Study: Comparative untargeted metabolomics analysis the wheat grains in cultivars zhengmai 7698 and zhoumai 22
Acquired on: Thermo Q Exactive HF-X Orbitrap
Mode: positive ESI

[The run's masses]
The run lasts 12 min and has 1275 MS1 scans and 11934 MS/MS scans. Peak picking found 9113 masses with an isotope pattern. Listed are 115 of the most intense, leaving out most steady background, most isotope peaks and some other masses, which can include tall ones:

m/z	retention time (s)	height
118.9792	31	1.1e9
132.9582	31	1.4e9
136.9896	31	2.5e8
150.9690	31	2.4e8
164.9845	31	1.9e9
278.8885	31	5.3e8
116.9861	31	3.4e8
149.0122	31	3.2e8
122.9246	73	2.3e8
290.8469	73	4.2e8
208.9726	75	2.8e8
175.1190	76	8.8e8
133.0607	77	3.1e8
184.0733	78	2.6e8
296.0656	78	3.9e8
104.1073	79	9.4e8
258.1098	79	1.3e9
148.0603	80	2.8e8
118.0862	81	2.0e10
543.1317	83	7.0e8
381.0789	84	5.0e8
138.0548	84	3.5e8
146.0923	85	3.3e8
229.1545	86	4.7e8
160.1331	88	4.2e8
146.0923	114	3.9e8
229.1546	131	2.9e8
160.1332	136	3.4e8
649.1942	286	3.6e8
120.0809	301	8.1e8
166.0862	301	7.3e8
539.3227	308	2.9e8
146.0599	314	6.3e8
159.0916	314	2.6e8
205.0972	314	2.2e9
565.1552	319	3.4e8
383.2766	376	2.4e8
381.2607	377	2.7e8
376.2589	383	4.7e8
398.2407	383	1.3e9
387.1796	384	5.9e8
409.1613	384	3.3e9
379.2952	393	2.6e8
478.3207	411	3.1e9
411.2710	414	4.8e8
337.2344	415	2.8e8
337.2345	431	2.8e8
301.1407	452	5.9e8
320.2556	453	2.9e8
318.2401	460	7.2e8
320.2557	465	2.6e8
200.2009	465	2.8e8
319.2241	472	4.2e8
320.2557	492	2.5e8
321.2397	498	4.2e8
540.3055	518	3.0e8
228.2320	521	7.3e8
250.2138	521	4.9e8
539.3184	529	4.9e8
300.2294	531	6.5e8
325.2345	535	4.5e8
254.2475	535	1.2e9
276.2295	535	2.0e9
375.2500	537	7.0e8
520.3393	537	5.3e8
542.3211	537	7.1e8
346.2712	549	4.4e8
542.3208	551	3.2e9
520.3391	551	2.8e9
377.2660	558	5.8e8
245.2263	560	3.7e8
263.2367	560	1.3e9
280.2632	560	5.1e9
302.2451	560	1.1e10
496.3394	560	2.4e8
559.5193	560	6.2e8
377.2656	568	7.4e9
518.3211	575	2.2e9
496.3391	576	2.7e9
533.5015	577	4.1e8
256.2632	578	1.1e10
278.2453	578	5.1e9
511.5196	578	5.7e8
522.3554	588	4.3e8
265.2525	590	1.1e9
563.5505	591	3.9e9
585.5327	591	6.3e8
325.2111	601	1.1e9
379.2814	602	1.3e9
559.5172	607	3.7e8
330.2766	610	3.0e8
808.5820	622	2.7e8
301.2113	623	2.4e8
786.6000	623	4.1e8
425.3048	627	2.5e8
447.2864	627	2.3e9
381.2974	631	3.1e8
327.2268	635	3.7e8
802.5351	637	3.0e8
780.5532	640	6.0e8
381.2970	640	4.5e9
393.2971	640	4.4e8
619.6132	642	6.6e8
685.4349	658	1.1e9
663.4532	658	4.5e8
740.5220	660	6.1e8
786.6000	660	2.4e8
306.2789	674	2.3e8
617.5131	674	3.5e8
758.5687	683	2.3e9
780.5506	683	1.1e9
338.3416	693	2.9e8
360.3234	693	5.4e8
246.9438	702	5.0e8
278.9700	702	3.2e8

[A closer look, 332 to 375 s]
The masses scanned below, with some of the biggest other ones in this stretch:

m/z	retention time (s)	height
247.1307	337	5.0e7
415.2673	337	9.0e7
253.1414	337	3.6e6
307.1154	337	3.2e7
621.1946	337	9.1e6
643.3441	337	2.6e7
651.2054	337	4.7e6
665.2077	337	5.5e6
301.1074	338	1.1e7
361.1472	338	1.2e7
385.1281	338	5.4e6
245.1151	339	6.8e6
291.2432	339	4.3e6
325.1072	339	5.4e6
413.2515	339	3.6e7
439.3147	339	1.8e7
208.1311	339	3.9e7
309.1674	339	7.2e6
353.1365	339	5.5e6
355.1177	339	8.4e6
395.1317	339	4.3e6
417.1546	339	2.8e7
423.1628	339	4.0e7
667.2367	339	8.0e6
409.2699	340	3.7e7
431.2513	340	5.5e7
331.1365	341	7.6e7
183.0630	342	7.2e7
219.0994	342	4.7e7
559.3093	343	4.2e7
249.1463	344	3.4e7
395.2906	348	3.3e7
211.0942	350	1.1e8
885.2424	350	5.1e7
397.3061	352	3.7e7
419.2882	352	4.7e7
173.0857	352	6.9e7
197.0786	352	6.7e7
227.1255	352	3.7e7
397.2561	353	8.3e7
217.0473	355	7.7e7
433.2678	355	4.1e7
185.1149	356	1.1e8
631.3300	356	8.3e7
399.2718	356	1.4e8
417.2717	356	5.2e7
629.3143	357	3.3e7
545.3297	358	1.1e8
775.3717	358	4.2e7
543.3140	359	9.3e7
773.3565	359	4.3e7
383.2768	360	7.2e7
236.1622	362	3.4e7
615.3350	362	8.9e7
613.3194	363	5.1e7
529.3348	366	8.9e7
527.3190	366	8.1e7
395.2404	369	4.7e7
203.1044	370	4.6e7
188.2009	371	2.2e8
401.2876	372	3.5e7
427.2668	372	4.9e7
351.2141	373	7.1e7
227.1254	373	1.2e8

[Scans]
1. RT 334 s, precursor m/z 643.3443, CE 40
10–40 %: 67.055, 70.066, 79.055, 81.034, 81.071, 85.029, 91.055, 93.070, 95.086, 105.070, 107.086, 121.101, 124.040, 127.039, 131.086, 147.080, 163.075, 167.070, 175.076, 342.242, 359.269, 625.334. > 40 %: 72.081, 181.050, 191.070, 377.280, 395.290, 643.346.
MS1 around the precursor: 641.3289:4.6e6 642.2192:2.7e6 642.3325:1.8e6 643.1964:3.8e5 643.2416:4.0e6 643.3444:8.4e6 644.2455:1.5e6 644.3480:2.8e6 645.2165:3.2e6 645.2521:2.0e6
Formula candidates: C31H51N2O12+, score 0.35. Mass differences fit H2O to 625.334. Small ions: 131.086 C10H11+, 124.040 C6H6NO2+, 121.101 C9H13+, 107.086 C8H11+, 105.070 C8H9+, 95.086 C7H11+, 93.070 C7H9+, 91.055 C7H7+, 85.029 C4H5O2+, 81.071 C6H9+, 81.034 C5H5O+, 79.055 C6H7+, 72.081 C4H10N+, 70.066 C4H8N+, 67.055 C5H7+.

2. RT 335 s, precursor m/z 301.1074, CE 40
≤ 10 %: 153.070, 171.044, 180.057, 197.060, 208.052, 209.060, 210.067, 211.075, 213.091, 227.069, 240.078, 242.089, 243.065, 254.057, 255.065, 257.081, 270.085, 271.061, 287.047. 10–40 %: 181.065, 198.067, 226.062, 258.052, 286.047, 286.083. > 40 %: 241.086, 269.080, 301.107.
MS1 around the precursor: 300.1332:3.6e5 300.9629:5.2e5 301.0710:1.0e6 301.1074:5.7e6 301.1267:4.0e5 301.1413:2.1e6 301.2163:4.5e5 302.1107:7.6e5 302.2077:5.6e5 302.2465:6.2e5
[M+H]+ of C17H16O5; a weak lead is 3,4,6-trimethoxyphenanthrene-2,7-diol, COc1cc2c(ccc3cc(O)c(OC)c(OC)c32)cc1O or something close to it. Estimated probability 0.66.
Peak assignments: 153.070: C12H9+; 171.044: C11H7O2+; 181.065: C13H9O+; 197.060: C13H9O2+; 198.067: C13H10O2+•; 209.060: C14H9O2+ (loss of C3H8O3); 213.091: C14H13O2+ (loss of C3H4O3); 226.062: C14H10O3+•; 241.086: C15H13O3+ (loss of C2H4O2); 255.065: C15H11O4+ (loss of C2H6O); 258.052: C14H10O5+•; 271.061: C15H11O5+ (loss of C2H6); 301.107: C17H17O5+ (precursor)

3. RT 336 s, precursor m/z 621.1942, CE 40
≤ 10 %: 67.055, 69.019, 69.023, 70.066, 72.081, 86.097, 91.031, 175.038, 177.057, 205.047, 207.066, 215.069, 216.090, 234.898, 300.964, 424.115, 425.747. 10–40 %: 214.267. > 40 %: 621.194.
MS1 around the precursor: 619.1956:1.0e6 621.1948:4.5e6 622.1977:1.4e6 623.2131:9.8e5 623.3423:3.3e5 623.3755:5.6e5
Small ions: 86.097 C5H12N+, 72.081 C4H10N+, 70.066 C4H8N+, 67.055 C5H7+. Commonly read as 70.066 (proline immonium), though other structures fit.

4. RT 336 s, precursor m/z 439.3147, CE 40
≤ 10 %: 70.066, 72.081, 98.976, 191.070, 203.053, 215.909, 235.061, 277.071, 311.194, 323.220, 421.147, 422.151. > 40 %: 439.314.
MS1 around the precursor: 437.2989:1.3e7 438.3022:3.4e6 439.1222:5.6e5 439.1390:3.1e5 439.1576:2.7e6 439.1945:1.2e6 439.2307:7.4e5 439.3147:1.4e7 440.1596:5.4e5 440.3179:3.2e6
Small ions: 72.081 C4H10N+, 70.066 C4H8N+. Commonly read as 70.066 (proline immonium), though other structures fit.

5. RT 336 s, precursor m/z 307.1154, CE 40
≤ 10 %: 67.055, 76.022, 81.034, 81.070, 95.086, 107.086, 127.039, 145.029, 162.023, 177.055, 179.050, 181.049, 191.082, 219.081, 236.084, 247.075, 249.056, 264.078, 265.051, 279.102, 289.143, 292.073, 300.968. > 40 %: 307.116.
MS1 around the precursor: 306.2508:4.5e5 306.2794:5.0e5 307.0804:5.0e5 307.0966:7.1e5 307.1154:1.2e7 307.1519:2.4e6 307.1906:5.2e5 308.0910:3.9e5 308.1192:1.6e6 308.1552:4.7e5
Composition C14H20NaO6+; not identified further. Another ion of the same compound would help confirm this.

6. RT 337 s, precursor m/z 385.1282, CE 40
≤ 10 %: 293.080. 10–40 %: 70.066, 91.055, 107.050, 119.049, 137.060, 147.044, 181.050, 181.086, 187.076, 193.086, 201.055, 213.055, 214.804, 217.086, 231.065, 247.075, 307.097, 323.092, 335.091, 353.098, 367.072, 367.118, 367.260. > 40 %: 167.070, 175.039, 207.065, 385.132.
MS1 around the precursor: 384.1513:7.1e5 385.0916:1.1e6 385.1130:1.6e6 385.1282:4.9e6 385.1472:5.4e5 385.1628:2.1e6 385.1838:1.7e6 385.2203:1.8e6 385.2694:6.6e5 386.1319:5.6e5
Small ions: 107.050 C7H7O+, 91.055 C7H7+, 70.066 C4H8N+. Commonly read as 91.055 (benzyl or tropylium), though other structures fit. The spectrum may be mixed.

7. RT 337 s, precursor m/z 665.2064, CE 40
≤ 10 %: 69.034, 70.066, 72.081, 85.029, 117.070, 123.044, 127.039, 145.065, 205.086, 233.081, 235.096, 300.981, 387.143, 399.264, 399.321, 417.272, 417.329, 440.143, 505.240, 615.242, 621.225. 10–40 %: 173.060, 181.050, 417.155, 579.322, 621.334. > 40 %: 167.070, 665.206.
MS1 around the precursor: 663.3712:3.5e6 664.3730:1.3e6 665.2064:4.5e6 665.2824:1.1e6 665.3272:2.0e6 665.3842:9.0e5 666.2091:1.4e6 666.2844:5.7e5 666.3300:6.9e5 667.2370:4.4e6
Composition C31H37O16+; not identified further. Estimated probability 0.95. Likely class: Lignan glycosides.
Peak assignments: 69.034: C4H5O+; 85.029: C4H5O2+; 117.070: C9H9+; 123.044: C7H7O2+; 127.039: C6H7O3+; 145.065: C10H9O+; 167.070: C9H11O3+; 173.060: C11H9O2+; 181.050: C9H9O4+; 233.081: C13H13O4+; 235.096: C13H15O4+; 417.155: C22H25O8+; 665.206: C31H37O16+ (precursor)

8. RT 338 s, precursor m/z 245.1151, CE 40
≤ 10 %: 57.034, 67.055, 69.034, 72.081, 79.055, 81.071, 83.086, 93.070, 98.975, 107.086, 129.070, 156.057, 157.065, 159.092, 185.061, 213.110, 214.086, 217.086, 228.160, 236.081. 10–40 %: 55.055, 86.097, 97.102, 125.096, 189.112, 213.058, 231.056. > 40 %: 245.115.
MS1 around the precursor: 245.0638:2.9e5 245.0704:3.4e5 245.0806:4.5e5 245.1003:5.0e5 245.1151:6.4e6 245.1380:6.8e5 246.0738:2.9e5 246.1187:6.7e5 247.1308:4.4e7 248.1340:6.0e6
Small ions: 125.096 C8H13O+, 107.086 C8H11+, 97.102 C7H13+, 93.070 C7H9+, 86.097 C5H12N+, 83.086 C6H11+, 81.071 C6H9+, 79.055 C6H7+, 72.081 C4H10N+, 69.034 C4H5O+, 67.055 C5H7+, 55.055 C4H7+. Commonly read as 86.097 (leucine or isoleucine immonium), though other structures fit.

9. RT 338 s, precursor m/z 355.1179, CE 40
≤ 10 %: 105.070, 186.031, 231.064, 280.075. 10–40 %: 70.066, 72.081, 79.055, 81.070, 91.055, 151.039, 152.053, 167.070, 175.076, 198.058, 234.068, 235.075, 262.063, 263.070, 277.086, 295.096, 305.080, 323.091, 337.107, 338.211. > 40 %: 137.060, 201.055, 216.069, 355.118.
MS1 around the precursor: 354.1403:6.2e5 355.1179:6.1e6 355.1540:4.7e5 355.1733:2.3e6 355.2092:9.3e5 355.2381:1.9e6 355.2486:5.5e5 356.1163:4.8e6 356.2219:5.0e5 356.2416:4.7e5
Formula candidates: C12H23N2O8S+, score 0.15. Small ions: 105.070 C8H9+, 91.055 C7H7+, 81.070 C6H9+, 79.055 C6H7+, 72.081 C4H10N+, 70.066 C4H8N+. Commonly read as 91.055 (benzyl or tropylium), 70.066 (proline immonium), though other structures fit. The spectrum may be mixed.

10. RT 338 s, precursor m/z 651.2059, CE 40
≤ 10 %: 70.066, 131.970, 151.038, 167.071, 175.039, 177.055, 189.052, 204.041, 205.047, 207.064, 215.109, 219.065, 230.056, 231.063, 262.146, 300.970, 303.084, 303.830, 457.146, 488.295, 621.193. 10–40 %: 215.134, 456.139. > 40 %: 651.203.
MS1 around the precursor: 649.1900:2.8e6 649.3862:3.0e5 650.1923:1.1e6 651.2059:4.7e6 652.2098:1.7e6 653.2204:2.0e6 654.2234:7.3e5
Formula candidates: C37H30F3N4O2S+, score 0.11. Small ions: 70.066 C4H8N+. Commonly read as 70.066 (proline immonium), though other structures fit.

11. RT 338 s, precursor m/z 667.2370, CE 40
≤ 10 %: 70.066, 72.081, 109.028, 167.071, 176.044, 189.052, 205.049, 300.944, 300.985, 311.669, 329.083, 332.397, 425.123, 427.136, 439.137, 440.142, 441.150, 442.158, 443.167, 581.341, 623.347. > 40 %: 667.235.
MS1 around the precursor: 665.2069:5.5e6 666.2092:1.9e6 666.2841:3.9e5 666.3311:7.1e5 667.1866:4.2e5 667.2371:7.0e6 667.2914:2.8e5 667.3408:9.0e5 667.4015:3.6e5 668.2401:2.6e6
Composition C33H40NaO13+; not identified further. A better scan would help confirm this.

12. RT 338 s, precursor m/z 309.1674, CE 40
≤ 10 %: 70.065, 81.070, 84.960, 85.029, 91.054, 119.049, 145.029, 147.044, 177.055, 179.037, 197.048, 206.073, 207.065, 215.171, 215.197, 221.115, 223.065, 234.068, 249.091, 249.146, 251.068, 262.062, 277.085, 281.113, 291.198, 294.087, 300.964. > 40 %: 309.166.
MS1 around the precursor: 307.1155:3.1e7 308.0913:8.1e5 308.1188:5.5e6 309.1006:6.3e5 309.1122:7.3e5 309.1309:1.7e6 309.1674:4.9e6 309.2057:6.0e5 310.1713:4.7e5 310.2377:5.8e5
Mass differences fit C2H4O2 to 249.146. Small ions: 91.054 C7H7+, 85.029 C4H5O2+, 81.070 C6H9+, 70.065 C4H8N+. Commonly read as 91.054 (benzyl or tropylium), 70.065 (proline immonium), though other structures fit.

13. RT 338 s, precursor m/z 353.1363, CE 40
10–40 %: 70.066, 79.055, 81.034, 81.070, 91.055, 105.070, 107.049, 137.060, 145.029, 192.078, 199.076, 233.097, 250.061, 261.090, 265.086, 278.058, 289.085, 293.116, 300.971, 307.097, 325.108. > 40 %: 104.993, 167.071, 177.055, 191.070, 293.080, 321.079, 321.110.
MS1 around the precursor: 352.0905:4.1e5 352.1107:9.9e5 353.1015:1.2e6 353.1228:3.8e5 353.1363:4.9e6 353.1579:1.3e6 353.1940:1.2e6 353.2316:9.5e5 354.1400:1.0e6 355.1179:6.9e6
Small ions: 107.049 C7H7O+, 105.070 C8H9+, 91.055 C7H7+, 81.070 C6H9+, 81.034 C5H5O+, 79.055 C6H7+, 70.066 C4H8N+. Commonly read as 91.055 (benzyl or tropylium), 70.066 (proline immonium), though other structures fit. The spectrum may be mixed.

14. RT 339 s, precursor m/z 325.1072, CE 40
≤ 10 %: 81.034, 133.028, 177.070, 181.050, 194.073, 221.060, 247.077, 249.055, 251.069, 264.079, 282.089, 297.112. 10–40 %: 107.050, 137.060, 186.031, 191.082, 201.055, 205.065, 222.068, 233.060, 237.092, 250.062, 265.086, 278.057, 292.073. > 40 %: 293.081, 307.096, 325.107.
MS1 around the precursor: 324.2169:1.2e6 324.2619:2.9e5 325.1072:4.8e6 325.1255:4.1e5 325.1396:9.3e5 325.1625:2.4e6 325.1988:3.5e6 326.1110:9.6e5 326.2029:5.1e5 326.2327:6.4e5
Composition C19H17O5+; not identified further. Estimated probability 1.00. The spectrum may be mixed.
Peak assignments: 81.034: C5H5O+; 107.050: C7H7O+; 133.028: C8H5O2+; 137.060: C8H9O2+; 177.070: C14H9+; 181.050: C9H9O4+; 186.031: C11H6O3+•; 194.073: C14H10O+•; 201.055: C12H9O3+; 205.065: C15H9O+; 221.060: C15H9O2+; 222.068: C15H10O2+•; 233.060: C16H9O2+ (loss of C3H8O3); 237.092: C16H13O2+ (loss of C3H4O3); 249.055: C16H9O3+ (loss of C3H8O2); 250.062: C16H10O3+•; 264.079: C17H12O3+•; 265.086: C17H13O3+ (loss of C2H4O2); 278.057: C17H10O4+•; 282.089: C17H14O4+•; 292.073: C18H12O4+•; 293.081: C18H13O4+ (loss of CH4O); 297.112: C18H17O4+ (loss of CO); 325.107: C19H17O5+ (precursor)
Structure candidates, most likely first: 10% COc1cc(-c2cc3cc(C=CC=O)cc(OC)c3o2)ccc1O as [M+H]+; 5% Decarboxylated 8,5'-diferulic acid, COc1cc(C=Cc2cc(C=CC(=O)O)cc(OC)c2O)ccc1O as [M+H-H2O]+; 85% none of these

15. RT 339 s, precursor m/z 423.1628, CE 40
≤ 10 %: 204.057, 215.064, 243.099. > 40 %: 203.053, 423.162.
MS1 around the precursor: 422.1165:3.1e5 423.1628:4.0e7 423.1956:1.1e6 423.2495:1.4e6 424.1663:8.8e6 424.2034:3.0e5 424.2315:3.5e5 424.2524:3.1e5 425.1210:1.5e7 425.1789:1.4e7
Ion C19H28NaO9+, likely [M+Na]+ of C19H28O9; structure open. Estimated probability 0.85.
Peak assignments: 203.053: C6H12NaO6+; 243.099: C13H16NaO3+; 423.162: C19H28NaO9+ (precursor)

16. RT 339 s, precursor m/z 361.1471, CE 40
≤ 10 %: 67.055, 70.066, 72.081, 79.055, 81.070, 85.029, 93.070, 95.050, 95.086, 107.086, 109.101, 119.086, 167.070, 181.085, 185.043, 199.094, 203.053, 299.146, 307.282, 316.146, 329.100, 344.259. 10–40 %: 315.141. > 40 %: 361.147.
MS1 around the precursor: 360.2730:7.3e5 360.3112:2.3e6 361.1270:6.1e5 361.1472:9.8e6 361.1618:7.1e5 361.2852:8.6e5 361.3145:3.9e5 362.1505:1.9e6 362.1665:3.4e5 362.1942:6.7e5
Ion C14H26NaO9+, likely [M+Na]+ of C14H26O9; structure open. Estimated probability 0.95.
Peak assignments: 67.055: C5H7+; 81.070: C6H9+; 95.050: C6H7O+; 181.085: C8H14NaO3+; 185.043: C6H10NaO5+; 199.094: C8H16NaO4+; 203.053: C6H12NaO6+; 299.146: C13H24NaO6+ (loss of CH2O3); 315.141: C13H24NaO7+ (loss of CH2O2); 361.147: C14H26NaO9+ (precursor)

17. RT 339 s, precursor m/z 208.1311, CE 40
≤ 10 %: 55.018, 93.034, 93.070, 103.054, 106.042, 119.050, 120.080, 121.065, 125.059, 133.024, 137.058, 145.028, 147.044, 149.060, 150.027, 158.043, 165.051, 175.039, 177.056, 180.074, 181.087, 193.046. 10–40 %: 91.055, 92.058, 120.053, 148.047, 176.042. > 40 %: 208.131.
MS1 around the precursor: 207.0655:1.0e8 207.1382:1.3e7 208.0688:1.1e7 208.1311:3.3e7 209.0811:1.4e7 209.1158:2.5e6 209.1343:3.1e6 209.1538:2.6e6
Unknown.

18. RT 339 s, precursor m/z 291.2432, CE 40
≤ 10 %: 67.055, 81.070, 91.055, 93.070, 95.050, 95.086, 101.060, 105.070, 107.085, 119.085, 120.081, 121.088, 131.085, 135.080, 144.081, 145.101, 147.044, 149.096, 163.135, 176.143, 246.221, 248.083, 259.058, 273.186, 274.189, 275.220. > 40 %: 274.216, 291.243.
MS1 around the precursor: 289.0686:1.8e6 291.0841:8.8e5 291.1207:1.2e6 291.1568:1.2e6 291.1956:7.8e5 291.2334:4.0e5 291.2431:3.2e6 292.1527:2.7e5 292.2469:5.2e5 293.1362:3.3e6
Ion C18H31N2O+, likely [M+H]+ of C18H30N2O; structure open. Estimated probability 0.72. Likely class: Pyridines and derivatives. The spectrum may be mixed.
Peak assignments: 81.070: C6H9+; 120.081: C8H10N+; 176.143: C12H18N+; 274.216: C18H28NO+ (loss of NH3); 291.243: C18H31N2O+ (precursor)

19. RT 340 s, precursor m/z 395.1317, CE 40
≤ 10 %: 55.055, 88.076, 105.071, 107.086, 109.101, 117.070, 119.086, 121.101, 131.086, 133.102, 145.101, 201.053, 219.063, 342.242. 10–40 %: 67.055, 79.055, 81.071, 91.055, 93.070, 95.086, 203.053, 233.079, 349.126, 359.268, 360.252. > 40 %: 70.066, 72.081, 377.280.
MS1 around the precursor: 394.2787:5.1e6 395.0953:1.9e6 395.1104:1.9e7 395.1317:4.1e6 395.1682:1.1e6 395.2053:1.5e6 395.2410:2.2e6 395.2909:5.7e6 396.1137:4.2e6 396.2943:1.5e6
Mass differences fit CH2O2 to 349.126, C6H10O5 to 233.079. Small ions: 145.101 C11H13+, 133.102 C10H13+, 131.086 C10H11+, 121.101 C9H13+, 119.086 C9H11+, 117.070 C9H9+, 109.101 C8H13+, 107.086 C8H11+, 105.071 C8H9+, 95.086 C7H11+, 93.070 C7H9+, 91.055 C7H7+, 88.076 C4H10NO+, 81.071 C6H9+, 79.055 C6H7+, 72.081 C4H10N+, 70.066 C4H8N+, 67.055 C5H7+, 55.055 C4H7+. Commonly read as 70.066 (proline immonium), though other structures fit. The spectrum may be mixed.

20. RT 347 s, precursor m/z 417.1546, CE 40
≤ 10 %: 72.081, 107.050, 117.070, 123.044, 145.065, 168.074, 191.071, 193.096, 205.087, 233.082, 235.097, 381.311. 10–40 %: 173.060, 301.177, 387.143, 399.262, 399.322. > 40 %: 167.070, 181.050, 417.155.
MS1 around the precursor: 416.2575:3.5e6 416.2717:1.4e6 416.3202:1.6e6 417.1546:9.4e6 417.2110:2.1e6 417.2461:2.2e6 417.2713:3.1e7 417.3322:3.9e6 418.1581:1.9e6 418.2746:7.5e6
Composition C22H25O8+; not identified further. Estimated probability 0.99.
Peak assignments: 107.050: C7H7O+; 123.044: C7H7O2+; 145.065: C10H9O+; 167.070: C9H11O3+; 173.060: C11H9O2+; 181.050: C9H9O4+; 191.071: C11H11O3+; 233.082: C13H13O4+; 417.155: C22H25O8+ (precursor)
Structure candidates for C22H26O9 [M+H-H2O]+, most likely first: 34% Ciwujiatone, COc1cc(C(=O)C2COC(c3cc(OC)c(O)c(OC)c3)C2CO)cc(OC)c1O; 66% none of these

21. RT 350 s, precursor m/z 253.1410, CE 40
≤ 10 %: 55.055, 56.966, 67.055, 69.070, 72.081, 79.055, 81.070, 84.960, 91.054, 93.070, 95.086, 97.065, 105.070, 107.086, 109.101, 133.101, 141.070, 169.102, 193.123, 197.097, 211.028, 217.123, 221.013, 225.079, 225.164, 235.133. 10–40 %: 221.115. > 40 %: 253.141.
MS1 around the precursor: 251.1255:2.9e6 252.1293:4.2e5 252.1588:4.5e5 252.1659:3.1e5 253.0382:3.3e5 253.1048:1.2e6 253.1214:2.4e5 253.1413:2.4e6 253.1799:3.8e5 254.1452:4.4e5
Ion C12H22NaO4+, likely [M+Na]+ of C12H22O4; structure open. A better scan would help confirm this. Estimated probability 0.80.
Peak assignments: 55.055: C4H7+; 67.055: C5H7+; 69.070: C5H9+; 79.055: C6H7+; 81.070: C6H9+; 91.054: C7H7+; 93.070: C7H9+; 95.086: C7H11+; 97.065: C6H9O+; 105.070: C8H9+; 107.086: C8H11+; 109.101: C8H13+; 133.101: C10H13+; 193.123: C12H17O2+; 221.115: C11H18NaO3+ (loss of CH4O); 253.141: C12H22NaO4+ (precursor)

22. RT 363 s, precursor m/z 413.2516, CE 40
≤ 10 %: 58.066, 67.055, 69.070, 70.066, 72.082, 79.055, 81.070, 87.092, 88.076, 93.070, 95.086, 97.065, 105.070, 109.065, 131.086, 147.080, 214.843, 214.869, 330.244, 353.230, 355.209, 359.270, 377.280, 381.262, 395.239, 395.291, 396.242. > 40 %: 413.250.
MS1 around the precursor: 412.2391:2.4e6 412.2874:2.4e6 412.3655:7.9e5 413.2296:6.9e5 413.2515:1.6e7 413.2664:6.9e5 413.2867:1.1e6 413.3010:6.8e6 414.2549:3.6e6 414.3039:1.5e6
Mass differences fit C2H4O2 to 353.230. Small ions: 131.086 C10H11+, 109.065 C7H9O+, 105.070 C8H9+, 95.086 C7H11+, 93.070 C7H9+, 88.076 C4H10NO+, 87.092 C4H11N2+, 81.070 C6H9+, 79.055 C6H7+, 72.082 C4H10N+, 70.066 C4H8N+, 69.070 C5H9+, 67.055 C5H7+, 58.066 C3H8N+. Commonly read as 70.066 (proline immonium), though other structures fit.

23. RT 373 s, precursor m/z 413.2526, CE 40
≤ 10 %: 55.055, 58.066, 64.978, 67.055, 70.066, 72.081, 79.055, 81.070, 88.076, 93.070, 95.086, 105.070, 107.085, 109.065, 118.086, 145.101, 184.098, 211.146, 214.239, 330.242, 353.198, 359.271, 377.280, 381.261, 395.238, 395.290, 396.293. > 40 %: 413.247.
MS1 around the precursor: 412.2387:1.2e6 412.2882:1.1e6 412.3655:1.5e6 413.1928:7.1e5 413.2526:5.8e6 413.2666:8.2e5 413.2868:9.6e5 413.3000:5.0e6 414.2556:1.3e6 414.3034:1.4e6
Small ions: 145.101 C11H13+, 118.086 C5H12NO2+, 109.065 C7H9O+, 107.085 C8H11+, 105.070 C8H9+, 95.086 C7H11+, 93.070 C7H9+, 88.076 C4H10NO+, 81.070 C6H9+, 79.055 C6H7+, 72.081 C4H10N+, 70.066 C4H8N+, 67.055 C5H7+, 58.066 C3H8N+, 55.055 C4H7+. Commonly read as 70.066 (proline immonium), though other structures fit. The spectrum may be mixed.

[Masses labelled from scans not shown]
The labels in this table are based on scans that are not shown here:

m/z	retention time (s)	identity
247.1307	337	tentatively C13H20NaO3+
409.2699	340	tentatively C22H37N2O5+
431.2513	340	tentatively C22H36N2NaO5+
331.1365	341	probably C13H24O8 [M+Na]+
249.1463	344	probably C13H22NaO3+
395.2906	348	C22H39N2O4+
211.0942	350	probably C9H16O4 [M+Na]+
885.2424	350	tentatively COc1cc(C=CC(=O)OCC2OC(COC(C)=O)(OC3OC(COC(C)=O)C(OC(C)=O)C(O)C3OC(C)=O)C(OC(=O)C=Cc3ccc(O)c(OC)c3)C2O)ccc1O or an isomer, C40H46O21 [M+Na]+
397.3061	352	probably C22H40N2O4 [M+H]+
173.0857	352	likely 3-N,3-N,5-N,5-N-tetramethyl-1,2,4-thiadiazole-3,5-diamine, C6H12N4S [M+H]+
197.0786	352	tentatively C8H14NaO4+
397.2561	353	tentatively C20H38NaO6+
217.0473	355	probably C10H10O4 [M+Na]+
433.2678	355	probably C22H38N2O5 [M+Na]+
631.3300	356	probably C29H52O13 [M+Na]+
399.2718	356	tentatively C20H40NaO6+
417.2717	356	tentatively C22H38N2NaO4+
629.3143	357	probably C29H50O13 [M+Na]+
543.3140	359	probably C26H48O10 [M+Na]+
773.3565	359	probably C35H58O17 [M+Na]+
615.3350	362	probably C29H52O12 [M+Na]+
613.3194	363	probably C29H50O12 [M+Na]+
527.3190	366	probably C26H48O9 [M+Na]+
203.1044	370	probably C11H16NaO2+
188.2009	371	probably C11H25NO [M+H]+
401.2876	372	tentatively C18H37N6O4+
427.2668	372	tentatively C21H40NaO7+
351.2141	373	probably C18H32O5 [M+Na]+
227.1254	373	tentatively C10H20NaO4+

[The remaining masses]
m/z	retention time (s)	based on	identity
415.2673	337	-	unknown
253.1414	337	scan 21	probably C12H22O4 [M+Na]+
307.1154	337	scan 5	probably C14H20NaO6+
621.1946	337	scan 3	unknown
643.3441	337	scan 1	unknown
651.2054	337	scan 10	unknown
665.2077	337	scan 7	C31H37O16+
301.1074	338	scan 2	tentatively 3,4,6-trimethoxyphenanthrene-2,7-diol or an isomer, C17H16O5 [M+H]+
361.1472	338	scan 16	probably C14H26O9 [M+Na]+
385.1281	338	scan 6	unknown
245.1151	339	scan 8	unknown
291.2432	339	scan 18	probably C18H30N2O [M+H]+ (the spectrum may be mixed)
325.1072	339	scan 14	C19H17O5+ (the spectrum may be mixed)
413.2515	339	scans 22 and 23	unknown
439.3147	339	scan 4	unknown
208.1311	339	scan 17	unknown
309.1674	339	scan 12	unknown
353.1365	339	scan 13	unknown
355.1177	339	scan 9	unknown
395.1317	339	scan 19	unknown
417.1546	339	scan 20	C22H25O8+
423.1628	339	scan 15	probably C19H28O9 [M+Na]+
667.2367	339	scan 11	probably C33H40NaO13+
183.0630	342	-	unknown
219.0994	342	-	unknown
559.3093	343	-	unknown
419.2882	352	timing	probably [M+Na]+ of the molecule that gives 397.3061 (C22H40N2O4)
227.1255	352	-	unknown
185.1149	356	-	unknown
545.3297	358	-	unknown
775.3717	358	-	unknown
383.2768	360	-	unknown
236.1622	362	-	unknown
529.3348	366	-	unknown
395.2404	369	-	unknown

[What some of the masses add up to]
- At 352 s, 2 masses probably come from one molecule, C22H40N2O4: 397.3061 [M+H]+ and 419.2882 [M+Na]+.